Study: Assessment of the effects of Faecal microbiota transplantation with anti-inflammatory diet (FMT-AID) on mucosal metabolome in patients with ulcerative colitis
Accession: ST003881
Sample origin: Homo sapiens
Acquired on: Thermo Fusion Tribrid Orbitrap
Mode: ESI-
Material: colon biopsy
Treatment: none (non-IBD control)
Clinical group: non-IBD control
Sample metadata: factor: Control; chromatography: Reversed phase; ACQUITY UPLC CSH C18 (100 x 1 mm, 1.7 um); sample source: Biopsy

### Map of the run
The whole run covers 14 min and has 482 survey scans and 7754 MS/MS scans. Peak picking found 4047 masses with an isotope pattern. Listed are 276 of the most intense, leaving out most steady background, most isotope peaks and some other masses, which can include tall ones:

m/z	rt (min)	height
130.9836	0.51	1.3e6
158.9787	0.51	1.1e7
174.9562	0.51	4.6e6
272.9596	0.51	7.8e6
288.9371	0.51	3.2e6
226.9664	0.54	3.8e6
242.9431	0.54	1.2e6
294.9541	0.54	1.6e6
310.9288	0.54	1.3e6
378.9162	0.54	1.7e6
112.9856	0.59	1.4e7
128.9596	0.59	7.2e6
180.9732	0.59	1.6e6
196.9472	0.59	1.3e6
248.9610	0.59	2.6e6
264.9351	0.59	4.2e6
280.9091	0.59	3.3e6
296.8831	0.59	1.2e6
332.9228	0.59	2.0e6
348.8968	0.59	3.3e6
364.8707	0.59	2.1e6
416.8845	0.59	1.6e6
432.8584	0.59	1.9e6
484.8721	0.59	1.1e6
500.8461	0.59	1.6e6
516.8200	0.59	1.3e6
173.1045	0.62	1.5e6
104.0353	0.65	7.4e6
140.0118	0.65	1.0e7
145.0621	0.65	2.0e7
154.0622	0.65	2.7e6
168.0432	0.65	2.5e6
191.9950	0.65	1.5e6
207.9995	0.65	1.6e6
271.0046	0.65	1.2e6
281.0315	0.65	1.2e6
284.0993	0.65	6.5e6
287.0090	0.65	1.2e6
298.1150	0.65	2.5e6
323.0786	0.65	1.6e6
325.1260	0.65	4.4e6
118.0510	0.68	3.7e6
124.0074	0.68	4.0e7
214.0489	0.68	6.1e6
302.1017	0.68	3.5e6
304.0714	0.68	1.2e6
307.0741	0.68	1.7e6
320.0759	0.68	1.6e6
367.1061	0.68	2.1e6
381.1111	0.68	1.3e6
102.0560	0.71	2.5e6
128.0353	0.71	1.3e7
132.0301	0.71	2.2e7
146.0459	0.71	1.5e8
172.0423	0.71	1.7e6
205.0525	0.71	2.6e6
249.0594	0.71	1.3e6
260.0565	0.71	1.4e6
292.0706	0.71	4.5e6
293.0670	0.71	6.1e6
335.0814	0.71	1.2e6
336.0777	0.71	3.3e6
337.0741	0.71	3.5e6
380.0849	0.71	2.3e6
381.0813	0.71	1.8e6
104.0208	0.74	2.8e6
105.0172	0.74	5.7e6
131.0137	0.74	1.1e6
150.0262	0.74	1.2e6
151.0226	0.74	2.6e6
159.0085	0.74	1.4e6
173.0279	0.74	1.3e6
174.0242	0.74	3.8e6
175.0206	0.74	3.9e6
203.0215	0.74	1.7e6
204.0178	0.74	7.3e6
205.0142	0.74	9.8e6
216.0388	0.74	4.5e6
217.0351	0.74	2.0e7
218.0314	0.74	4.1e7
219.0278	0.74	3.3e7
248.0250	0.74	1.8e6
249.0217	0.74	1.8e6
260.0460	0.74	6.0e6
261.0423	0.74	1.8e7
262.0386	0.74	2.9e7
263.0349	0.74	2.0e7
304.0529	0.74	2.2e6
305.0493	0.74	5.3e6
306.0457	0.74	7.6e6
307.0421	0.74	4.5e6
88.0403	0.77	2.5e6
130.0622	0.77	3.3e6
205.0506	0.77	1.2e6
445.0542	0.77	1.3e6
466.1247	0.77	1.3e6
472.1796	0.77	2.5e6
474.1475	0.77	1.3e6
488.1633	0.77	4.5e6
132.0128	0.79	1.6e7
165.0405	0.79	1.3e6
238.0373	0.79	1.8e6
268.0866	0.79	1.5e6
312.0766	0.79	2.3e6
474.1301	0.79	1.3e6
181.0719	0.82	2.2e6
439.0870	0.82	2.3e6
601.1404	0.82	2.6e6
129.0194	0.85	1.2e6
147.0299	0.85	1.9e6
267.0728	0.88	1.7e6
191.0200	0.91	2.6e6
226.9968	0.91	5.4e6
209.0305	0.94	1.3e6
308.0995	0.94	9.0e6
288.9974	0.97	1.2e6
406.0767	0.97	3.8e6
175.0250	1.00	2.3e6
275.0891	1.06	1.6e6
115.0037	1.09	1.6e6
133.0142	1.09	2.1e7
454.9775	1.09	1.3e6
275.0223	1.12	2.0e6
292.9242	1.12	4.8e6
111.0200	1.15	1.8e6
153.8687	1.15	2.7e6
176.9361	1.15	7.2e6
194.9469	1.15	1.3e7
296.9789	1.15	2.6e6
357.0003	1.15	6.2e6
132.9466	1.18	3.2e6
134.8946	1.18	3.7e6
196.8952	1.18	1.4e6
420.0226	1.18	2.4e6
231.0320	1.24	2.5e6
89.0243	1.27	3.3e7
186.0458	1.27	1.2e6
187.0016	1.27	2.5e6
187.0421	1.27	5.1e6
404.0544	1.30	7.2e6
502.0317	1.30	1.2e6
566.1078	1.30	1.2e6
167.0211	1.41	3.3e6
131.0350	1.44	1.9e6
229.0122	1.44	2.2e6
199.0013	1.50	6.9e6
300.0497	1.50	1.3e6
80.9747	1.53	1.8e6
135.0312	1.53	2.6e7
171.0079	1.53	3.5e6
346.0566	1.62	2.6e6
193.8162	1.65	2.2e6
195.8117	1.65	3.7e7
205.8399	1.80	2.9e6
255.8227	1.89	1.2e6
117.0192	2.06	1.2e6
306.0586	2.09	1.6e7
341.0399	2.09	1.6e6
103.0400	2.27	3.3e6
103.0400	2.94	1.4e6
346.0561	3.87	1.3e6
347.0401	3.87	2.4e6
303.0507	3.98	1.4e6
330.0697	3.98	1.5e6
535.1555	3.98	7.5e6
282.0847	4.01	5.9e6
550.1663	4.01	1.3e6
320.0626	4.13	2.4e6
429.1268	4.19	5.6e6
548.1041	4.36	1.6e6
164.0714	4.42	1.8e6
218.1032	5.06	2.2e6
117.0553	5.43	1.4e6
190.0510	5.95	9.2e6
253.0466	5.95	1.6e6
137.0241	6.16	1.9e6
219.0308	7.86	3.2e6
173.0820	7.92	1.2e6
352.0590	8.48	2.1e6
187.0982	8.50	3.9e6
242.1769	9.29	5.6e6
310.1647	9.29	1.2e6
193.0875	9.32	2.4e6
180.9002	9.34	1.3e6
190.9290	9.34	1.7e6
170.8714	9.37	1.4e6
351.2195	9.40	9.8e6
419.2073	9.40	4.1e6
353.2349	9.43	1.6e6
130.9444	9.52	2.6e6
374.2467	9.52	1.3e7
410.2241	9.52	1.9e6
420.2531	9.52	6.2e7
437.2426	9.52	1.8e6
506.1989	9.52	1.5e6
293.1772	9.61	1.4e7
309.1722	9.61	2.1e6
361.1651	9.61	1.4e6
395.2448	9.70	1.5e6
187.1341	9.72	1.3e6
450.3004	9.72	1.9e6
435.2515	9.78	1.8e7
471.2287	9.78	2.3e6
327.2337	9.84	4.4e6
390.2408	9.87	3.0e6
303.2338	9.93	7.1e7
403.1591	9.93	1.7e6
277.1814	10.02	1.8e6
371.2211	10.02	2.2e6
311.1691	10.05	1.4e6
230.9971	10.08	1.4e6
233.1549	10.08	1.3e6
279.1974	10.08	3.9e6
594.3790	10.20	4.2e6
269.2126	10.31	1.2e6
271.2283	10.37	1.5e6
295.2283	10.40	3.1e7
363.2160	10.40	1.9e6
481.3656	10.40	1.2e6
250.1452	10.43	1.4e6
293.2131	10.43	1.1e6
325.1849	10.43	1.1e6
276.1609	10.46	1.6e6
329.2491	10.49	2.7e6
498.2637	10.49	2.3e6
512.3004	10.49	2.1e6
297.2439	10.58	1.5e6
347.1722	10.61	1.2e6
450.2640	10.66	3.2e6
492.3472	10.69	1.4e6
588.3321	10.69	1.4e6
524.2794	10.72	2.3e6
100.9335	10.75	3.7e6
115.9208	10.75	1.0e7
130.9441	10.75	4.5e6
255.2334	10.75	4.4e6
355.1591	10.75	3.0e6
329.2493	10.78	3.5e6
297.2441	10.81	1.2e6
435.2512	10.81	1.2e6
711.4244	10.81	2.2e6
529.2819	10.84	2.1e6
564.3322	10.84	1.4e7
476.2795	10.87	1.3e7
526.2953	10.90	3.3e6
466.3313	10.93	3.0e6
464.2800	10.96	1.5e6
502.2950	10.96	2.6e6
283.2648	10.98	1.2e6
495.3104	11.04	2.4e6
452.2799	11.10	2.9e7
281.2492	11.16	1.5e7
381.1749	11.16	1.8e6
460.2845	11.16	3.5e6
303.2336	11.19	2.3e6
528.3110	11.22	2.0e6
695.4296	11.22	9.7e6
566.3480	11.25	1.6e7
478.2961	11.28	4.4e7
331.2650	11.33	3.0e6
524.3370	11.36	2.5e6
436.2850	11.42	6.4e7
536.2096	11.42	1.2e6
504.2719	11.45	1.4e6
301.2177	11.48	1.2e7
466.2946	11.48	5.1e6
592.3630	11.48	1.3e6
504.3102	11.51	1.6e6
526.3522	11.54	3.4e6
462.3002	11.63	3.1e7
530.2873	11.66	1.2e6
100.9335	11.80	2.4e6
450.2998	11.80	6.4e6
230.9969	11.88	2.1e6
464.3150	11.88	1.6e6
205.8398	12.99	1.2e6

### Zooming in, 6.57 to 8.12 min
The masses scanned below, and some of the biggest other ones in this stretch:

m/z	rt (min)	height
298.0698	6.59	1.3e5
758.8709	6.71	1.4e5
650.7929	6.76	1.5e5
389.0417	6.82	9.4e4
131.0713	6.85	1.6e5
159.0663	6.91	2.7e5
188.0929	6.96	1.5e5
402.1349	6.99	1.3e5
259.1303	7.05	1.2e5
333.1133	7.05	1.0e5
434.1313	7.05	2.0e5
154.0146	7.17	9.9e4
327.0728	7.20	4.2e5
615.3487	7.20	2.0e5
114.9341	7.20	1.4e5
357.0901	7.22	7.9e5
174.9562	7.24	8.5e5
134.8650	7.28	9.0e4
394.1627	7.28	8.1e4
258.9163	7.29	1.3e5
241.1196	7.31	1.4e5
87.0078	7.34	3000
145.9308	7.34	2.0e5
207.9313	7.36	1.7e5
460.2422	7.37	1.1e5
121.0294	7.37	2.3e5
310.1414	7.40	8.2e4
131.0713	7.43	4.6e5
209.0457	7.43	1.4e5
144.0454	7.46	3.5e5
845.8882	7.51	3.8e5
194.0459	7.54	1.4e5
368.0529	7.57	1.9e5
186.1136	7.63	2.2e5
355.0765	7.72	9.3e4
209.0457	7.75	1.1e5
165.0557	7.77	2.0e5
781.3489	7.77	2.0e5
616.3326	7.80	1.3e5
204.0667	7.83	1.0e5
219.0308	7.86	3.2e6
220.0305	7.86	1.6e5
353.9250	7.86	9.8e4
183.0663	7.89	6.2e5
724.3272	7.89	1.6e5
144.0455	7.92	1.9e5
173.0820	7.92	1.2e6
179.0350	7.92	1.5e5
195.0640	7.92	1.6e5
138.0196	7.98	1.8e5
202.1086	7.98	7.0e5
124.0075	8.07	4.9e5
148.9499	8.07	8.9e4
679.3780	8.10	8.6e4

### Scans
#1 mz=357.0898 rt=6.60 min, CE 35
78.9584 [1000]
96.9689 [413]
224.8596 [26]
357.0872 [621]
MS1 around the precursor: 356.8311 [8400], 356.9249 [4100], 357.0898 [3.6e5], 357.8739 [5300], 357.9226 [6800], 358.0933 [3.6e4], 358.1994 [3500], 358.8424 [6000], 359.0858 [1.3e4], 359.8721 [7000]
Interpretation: Likely Phosphopantetheine, CC(C)(COP(=O)(O)O)C(O)C(=O)NCCC(=O)NCCS (C11H23N2O7PS, [M-H]-). Confidence 0.80.
Ranked candidates for C11H23N2O7PS [M-H]-:
  Phosphopantetheine, CC(C)(COP(=O)(O)O)C(O)C(=O)NCCC(=O)NCCS 0.80
  none of these 0.20
Peak formulas, by exact mass:
  78.9584: O3P- metaphosphate
  96.9689: H2O4P- dihydrogen phosphate
  357.0872: C11H22N2O7PS- (precursor)

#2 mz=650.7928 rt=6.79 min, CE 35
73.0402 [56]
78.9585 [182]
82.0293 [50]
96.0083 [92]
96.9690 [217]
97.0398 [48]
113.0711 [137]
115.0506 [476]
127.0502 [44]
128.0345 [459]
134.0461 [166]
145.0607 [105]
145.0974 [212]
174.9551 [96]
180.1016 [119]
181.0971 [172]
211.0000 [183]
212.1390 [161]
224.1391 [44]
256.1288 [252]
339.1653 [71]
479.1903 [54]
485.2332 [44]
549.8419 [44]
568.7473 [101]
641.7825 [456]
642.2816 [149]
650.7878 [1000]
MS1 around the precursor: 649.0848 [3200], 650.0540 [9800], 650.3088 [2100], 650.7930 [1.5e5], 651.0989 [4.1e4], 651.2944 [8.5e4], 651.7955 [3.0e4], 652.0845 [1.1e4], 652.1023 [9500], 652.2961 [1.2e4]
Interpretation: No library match. No confident formula.

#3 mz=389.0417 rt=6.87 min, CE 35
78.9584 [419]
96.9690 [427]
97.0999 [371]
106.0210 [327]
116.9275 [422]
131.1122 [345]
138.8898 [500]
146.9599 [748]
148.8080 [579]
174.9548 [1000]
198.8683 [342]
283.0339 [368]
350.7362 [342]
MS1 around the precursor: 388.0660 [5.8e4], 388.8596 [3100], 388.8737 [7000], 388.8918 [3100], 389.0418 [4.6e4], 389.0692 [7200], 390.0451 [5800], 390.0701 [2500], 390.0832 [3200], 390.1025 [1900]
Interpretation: Reads as inorganic or metal-containing ion. Confidence 0.65.

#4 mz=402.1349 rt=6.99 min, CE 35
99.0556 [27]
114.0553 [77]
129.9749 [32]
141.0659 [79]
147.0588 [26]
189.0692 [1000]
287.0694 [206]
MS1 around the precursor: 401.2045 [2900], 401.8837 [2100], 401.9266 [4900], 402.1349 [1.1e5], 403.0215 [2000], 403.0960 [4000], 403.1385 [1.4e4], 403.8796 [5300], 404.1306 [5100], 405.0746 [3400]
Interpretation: C16H24N3O7S-; most likely C16H25N3O7S as [M-H]-. No structure assigned. Confidence 0.99.
Ranked candidates for C16H25N3O7S [M-H]-:
  CSCCC(NC(C)=O)C(=O)NC(CC(=O)O)C(=O)N1CCCC1C(=O)O (in silico) 0.23
  none of these 0.77
Peak formulas, by exact mass:
  114.0553: C5H8NO2-
  141.0659: C6H9N2O2-
  287.0694: C11H15N2O5S-

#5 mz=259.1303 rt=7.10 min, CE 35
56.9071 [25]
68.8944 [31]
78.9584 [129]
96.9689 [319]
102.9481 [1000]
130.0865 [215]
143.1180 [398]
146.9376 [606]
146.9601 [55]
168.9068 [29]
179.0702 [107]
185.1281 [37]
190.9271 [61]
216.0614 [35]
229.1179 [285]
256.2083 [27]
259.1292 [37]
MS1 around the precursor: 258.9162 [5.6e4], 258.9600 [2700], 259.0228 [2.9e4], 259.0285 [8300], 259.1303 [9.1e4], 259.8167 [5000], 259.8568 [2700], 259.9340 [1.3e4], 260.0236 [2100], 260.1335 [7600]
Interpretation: The ion is C11H19N2O5-. Some main peaks are unassigned, so the spectrum may be mixed. The spectrum may be mixed.

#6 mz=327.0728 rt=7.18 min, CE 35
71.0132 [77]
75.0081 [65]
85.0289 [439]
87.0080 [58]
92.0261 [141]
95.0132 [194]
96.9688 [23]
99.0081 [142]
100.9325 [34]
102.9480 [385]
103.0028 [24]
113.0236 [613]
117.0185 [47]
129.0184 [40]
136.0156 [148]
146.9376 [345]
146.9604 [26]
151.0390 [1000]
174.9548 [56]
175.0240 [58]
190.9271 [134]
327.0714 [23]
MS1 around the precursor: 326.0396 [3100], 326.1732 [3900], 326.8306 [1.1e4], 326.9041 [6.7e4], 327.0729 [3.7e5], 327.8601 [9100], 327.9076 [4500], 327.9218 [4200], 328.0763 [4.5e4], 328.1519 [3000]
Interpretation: C14H15O9-; most likely C14H16O9 as [M-H]-. No structure assigned. Confidence 1.00.
Ranked candidates for C14H16O9 [M-H]-:
  COC(=O)c1ccc(OC2OC(C(=O)O)C(O)C(O)C2O)cc1 (in silico) 0.15
  COC(=O)c1cccc(OC2OC(C(=O)O)C(O)C(O)C2O)c1 (in silico) 0.05
  none of these 0.80
Peak formulas, by exact mass:
  71.0132: C3H3O2-
  75.0081: C2H3O3-
  85.0289: C4H5O2-
  87.0080: C3H3O3-
  92.0261: C6H4O-•
  95.0132: C5H3O2-
  99.0081: C4H3O3-
  113.0236: C5H5O3-
  117.0185: C4H5O4-
  136.0156: C7H4O3-•
  151.0390: C8H7O3-
  175.0240: C6H7O6-
  327.0714: C14H15O9- (precursor)

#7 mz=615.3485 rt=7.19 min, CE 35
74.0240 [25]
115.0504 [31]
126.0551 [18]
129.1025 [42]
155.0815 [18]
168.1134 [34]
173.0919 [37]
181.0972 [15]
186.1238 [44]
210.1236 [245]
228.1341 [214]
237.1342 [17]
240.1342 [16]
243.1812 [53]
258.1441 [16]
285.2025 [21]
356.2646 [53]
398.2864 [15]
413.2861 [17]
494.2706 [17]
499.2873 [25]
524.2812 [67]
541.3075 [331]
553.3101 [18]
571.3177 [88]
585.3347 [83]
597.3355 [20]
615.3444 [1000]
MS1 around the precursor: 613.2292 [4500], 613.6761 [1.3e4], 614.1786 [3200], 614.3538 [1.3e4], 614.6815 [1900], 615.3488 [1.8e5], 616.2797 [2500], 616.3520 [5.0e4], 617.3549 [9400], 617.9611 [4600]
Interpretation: C26H47N8O9-; most likely C26H48N8O9 as [M-H]-. No structure assigned. Confidence 0.97.
Peak formulas, by exact mass:
  74.0240: C2H4NO2-
  115.0504: C4H7N2O2-
  126.0551: C6H8NO2-
  129.1025: C6H13N2O-
  155.0815: C7H11N2O2-
  168.1134: C8H14N3O-
  173.0919: C7H13N2O3-
  181.0972: C9H13N2O2-
  186.1238: C8H16N3O2-
  210.1236: C10H16N3O2-
  228.1341: C10H18N3O3-
  240.1342: C11H18N3O3-
  243.1812: C11H23N4O2-
  258.1441: C11H20N3O4-
  285.2025: C12H25N6O2-
  356.2646: C17H34N5O3-
  494.2706: C22H36N7O6-
  499.2873: C22H39N6O7-
  524.2812: C23H38N7O7- loss of C3H9NO2
  541.3075: C23H41N8O7- loss of C3H6O2
  553.3101: C24H41N8O7- loss of C2H6O2
  571.3177: C24H43N8O8- loss of C2H4O
  585.3347: C25H45N8O8- loss of CH2O
  597.3355: C26H45N8O8- loss of H2O
  615.3444: C26H47N8O9- (precursor)

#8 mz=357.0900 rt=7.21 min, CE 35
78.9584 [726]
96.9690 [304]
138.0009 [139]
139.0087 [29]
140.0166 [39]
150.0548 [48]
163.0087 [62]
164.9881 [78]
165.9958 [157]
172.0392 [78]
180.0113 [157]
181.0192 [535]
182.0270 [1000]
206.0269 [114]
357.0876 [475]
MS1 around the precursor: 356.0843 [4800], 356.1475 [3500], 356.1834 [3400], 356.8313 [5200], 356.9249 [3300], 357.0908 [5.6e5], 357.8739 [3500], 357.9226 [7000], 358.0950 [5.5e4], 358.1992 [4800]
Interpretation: Ion formula probably C11H22N2O7PS-. Confidence 0.67.
Ranked candidates for C11H23N2O7PS [M-H]-:
  Phosphopantetheine, CC(C)(COP(=O)(O)O)C(O)C(=O)NCCC(=O)NCCS 0.47
  none of these 0.53
Peak formulas, by exact mass:
  78.9584: O3P-
  96.9690: H2O4P-
  138.0009: C6H4NOS-
  150.0548: C8H8NO2-
  165.9958: C7H4NO2S-
  172.0392: C10H6NO2-
  180.0113: C8H6NO2S-
  182.0270: C8H8NO2S-
  206.0269: C10H8NO2S-
  357.0876: C11H22N2O7PS- (precursor)

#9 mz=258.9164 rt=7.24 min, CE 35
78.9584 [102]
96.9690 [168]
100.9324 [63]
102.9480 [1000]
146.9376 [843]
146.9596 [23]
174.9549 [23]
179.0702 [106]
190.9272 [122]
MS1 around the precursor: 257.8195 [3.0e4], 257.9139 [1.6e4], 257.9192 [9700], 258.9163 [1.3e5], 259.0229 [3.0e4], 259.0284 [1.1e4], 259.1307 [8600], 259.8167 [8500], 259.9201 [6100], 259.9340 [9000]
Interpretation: Reads as inorganic or metal-containing ion. Confidence 0.80.

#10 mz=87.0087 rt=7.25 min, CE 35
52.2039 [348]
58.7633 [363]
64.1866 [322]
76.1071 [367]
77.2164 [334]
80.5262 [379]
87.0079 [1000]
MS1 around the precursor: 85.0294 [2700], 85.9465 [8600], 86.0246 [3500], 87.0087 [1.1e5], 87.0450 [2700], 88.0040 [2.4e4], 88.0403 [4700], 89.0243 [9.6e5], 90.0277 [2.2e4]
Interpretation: Ion formula probably C3H3O3-. A better scan would help confirm this. Some main peaks are unassigned, so the spectrum may be mixed.

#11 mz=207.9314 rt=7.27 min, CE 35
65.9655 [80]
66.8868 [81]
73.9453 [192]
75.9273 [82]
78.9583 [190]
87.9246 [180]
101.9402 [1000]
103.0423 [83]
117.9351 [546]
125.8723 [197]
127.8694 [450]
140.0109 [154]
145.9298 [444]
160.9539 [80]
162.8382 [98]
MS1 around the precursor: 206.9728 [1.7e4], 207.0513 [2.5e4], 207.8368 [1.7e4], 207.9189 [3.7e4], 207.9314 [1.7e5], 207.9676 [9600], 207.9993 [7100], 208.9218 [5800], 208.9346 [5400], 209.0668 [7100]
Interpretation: Reads as inorganic or metal-containing ion. Confidence 0.80.

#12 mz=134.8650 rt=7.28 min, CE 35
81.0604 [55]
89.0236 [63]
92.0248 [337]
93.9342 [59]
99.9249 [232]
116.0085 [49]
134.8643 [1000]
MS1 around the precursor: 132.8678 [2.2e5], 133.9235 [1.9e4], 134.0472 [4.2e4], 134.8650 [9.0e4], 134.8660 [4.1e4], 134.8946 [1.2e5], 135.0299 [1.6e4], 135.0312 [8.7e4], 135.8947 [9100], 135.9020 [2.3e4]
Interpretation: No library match. No confident formula. The spectrum may be mixed.

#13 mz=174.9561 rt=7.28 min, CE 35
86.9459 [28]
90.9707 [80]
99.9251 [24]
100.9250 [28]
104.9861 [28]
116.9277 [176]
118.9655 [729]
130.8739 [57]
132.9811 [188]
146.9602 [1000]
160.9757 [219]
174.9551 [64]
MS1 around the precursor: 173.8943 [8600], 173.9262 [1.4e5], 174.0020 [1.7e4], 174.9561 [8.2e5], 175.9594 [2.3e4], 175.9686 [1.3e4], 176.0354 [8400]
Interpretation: Likely calcium adduct ion: CaC3H3O6-. Confidence 0.89.

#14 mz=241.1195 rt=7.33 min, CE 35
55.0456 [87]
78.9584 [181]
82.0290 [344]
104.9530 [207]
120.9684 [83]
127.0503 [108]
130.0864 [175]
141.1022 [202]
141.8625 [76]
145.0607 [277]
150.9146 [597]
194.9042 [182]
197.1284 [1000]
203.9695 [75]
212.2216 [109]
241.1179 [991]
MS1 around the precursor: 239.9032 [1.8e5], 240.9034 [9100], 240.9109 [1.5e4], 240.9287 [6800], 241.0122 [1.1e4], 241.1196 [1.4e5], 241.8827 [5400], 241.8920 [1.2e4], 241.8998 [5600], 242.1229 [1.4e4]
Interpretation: C11H17N2O4-; most likely C11H18N2O4 as [M-H]-. No structure assigned. Confidence 0.95.
Ranked candidates for C11H18N2O4 [M-H]-:
  Pyroglutamylleucine, CC(C)CC(NC(=O)C1CCC(=O)N1)C(=O)O 0.35
  PyroglutamylIsoleucine, CCC(C)C(NC(=O)C1CCC(=O)N1)C(=O)O 0.05
  none of these 0.60
Peak formulas, by exact mass:
  82.0290: C4H4NO-
  127.0503: C5H7N2O2-
  130.0864: C6H12NO2-
  141.1022: C7H13N2O-
  145.0607: C5H9N2O3- loss of C6H8O
  197.1284: C10H17N2O2- loss of CO2
  241.1179: C11H17N2O4- (precursor)

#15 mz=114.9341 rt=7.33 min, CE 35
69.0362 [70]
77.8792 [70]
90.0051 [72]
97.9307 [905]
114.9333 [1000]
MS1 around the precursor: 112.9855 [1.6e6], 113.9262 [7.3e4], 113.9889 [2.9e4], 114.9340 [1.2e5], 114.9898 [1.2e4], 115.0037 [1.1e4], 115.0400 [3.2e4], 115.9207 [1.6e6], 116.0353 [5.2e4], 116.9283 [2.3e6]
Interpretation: Reads as inorganic or metal-containing ion. Confidence 0.65.

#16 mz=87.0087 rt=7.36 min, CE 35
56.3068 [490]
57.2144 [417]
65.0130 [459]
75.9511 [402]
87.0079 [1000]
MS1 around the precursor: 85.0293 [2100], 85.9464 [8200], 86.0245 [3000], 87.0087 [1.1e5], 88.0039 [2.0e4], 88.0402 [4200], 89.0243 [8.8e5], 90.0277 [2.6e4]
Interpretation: The ion is C3H3O3-. May be an in-source fragment. Some main peaks are unassigned, so the spectrum may be mixed.

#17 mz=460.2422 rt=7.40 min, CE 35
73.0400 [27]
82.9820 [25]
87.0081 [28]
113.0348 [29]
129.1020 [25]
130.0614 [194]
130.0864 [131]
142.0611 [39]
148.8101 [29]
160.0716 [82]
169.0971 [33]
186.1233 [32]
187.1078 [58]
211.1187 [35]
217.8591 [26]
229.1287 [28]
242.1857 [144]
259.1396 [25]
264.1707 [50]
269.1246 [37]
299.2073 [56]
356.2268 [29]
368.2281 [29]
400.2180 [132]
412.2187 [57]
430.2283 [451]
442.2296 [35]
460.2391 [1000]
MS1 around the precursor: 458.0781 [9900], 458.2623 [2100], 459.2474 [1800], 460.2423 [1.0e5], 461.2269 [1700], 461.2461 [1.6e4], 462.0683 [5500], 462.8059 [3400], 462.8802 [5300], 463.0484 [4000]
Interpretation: The ion is C19H34N5O8-. Confidence 0.99.
Peak formulas, by exact mass:
  73.0400: C2H5N2O-
  87.0081: C3H3O3-
  113.0348: C4H5N2O2-
  129.1020: C6H13N2O-
  130.0614: C4H8N3O2-
  130.0864: C6H12NO2-
  142.0611: C5H8N3O2-
  160.0716: C5H10N3O3-
  169.0971: C8H13N2O2-
  186.1233: C8H16N3O2-
  187.1078: C8H15N2O3-
  229.1287: C9H17N4O3-
  242.1857: C12H24N3O2-
  259.1396: C10H19N4O4-
  264.1707: C14H22N3O2-
  299.2073: C14H27N4O3-
  400.2180: C17H30N5O6- loss of C2H4O2
  412.2187: C18H30N5O6- loss of CH4O2
  430.2283: C18H32N5O7- loss of CH2O
  442.2296: C19H32N5O7- loss of H2O
  460.2391: C19H34N5O8- (precursor)

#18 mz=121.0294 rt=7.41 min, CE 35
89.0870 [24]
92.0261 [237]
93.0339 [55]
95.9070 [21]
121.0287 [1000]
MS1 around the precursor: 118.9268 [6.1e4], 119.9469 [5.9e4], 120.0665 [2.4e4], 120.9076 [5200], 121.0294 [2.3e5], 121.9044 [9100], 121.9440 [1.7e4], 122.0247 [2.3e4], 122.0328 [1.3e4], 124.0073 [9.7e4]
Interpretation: [M-H]- of C7H6O2; a weak lead is 4-hydroxybenzaldehyde, O=Cc1ccc(O)cc1 or something close to it. Confidence 0.52.
Ranked candidates for C7H6O2 [M-H]-:
  4-hydroxybenzaldehyde, O=Cc1ccc(O)cc1 0.41
  3-Hydroxybenzaldehyde, O=Cc1cccc(O)c1 0.16
  2-Hydroxybenzaldehyde, O=Cc1ccccc1O 0.13
  none of these 0.30
Peak formulas, by exact mass:
  92.0261: C6H4O-•
  93.0339: C6H5O- loss of CO
  121.0287: C7H5O2- (precursor)

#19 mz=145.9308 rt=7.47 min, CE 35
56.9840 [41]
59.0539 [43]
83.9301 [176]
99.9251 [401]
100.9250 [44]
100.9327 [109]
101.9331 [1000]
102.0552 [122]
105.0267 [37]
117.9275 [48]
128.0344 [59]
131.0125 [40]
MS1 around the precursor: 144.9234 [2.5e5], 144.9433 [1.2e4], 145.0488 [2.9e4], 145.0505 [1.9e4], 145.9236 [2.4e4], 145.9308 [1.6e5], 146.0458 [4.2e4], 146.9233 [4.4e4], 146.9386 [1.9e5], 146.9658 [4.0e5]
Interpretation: Reads as inorganic or metal-containing ion. Confidence 0.80.

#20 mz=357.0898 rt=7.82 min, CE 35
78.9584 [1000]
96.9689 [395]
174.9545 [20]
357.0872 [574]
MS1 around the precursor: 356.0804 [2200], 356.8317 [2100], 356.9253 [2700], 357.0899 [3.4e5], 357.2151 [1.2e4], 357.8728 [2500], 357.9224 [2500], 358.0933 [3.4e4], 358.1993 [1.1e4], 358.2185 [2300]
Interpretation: Likely Phosphopantetheine, CC(C)(COP(=O)(O)O)C(O)C(=O)NCCC(=O)NCCS (C11H23N2O7PS, [M-H]-). Confidence 0.80.
Ranked candidates for C11H23N2O7PS [M-H]-:
  Phosphopantetheine, CC(C)(COP(=O)(O)O)C(O)C(=O)NCCC(=O)NCCS 0.80
  none of these 0.20
Peak formulas, by exact mass:
  78.9584: O3P- metaphosphate
  96.9689: H2O4P- dihydrogen phosphate
  357.0872: C11H22N2O7PS- (precursor)

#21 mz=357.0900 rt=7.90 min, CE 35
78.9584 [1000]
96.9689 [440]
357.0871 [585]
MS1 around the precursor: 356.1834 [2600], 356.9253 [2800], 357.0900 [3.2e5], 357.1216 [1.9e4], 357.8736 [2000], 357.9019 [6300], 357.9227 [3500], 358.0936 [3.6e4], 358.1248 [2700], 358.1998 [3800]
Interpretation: Likely Phosphopantetheine, CC(C)(COP(=O)(O)O)C(O)C(=O)NCCC(=O)NCCS (C11H23N2O7PS, [M-H]-). Confidence 0.80.
Ranked candidates for C11H23N2O7PS [M-H]-:
  Phosphopantetheine, CC(C)(COP(=O)(O)O)C(O)C(=O)NCCC(=O)NCCS 0.80
  none of these 0.20
Peak formulas, by exact mass:
  78.9584: O3P- metaphosphate
  96.9689: H2O4P- dihydrogen phosphate
  357.0871: C11H22N2O7PS- (precursor)

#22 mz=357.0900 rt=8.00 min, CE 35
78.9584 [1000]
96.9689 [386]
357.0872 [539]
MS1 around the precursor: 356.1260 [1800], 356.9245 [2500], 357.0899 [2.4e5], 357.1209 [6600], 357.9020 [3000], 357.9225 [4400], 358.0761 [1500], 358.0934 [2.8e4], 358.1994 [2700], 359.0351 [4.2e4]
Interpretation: Likely Phosphopantetheine, CC(C)(COP(=O)(O)O)C(O)C(=O)NCCC(=O)NCCS (C11H23N2O7PS, [M-H]-). Confidence 0.81.
Ranked candidates for C11H23N2O7PS [M-H]-:
  Phosphopantetheine, CC(C)(COP(=O)(O)O)C(O)C(=O)NCCC(=O)NCCS 0.81
  none of these 0.19
Peak formulas, by exact mass:
  78.9584: O3P- metaphosphate
  96.9689: H2O4P- dihydrogen phosphate
  357.0872: C11H22N2O7PS- (precursor)

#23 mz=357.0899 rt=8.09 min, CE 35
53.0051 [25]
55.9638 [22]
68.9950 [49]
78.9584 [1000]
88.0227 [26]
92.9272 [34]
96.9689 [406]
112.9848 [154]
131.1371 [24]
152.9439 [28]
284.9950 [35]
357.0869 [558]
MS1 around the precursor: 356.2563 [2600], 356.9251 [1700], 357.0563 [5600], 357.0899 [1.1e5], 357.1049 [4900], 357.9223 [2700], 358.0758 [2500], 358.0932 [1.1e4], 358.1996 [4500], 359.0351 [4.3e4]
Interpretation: [M-H]- of C11H23N2O7PS; a weak lead is Phosphopantetheine, CC(C)(COP(=O)(O)O)C(O)C(=O)NCCC(=O)NCCS or something close to it. Confidence 0.52.
Ranked candidates for C11H23N2O7PS [M-H]-:
  Phosphopantetheine, CC(C)(COP(=O)(O)O)C(O)C(=O)NCCC(=O)NCCS 0.41
  4'-Phosphopantetheine, CC(C)(COO[PH](=O)O)C(O)C(=O)NCCC(=O)NCCS 0.04
  none of these 0.55
Peak formulas, by exact mass:
  78.9584: O3P-
  96.9689: H2O4P-
  357.0869: C11H22N2O7PS- (precursor)

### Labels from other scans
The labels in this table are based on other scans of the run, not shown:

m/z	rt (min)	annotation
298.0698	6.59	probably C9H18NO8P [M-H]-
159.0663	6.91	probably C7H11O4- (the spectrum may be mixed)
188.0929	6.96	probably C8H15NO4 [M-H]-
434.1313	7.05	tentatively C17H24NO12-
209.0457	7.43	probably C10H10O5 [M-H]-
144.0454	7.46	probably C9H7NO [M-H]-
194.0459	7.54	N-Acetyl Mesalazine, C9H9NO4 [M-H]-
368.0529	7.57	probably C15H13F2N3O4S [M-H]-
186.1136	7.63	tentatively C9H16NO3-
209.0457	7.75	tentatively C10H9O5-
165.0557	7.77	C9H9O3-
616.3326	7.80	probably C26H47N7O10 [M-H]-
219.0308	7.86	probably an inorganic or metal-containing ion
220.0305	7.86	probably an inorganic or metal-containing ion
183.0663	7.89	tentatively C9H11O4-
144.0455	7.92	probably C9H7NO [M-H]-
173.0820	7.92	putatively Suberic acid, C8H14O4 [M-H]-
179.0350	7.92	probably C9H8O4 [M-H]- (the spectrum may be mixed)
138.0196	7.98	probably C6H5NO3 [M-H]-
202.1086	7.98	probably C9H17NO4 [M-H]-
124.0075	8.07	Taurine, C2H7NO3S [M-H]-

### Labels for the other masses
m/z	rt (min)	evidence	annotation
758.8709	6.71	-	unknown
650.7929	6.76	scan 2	unknown
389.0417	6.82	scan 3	probably an inorganic or metal-containing ion
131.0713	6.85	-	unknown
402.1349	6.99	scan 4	probably C16H25N3O7S [M-H]-
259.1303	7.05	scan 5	probably C11H19N2O5- (the spectrum may be mixed)
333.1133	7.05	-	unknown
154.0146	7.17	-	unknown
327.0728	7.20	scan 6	probably C14H16O9 [M-H]-
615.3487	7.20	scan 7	probably C26H48N8O9 [M-H]-
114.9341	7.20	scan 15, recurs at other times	probably an inorganic or metal-containing ion (perhaps background, or a peak's tail)
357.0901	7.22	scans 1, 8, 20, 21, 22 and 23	likely Phosphopantetheine, C11H23N2O7PS [M-H]-
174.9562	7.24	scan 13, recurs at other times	probably a calcium adduct ion (perhaps background, or a peak's tail)
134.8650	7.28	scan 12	unknown
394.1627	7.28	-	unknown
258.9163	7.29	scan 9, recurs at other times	probably an inorganic or metal-containing ion (perhaps background, or a peak's tail)
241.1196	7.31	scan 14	probably C11H18N2O4 [M-H]-
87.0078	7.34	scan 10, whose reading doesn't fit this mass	unknown
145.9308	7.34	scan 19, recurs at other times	probably an inorganic or metal-containing ion (perhaps background, or a peak's tail)
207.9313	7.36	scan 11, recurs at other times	probably an inorganic or metal-containing ion (perhaps background, or a peak's tail)
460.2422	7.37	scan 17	C19H34N5O8-
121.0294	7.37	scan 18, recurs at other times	tentatively 4-hydroxybenzaldehyde or an isomer, C7H6O2 [M-H]- (perhaps background, or a peak's tail)
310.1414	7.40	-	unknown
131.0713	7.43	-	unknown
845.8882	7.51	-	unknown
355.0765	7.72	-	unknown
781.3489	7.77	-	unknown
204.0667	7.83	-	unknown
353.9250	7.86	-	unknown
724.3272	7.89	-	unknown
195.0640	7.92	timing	probably [M+Na-2H]- of the molecule that gives 173.0820 (putatively Suberic acid)
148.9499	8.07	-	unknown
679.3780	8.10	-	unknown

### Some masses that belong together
- At 7.92 min, 2 masses probably come from one molecule, putatively Suberic acid (C8H14O4): 173.0820 [M-H]- and 195.0640 [M+Na-2H]-.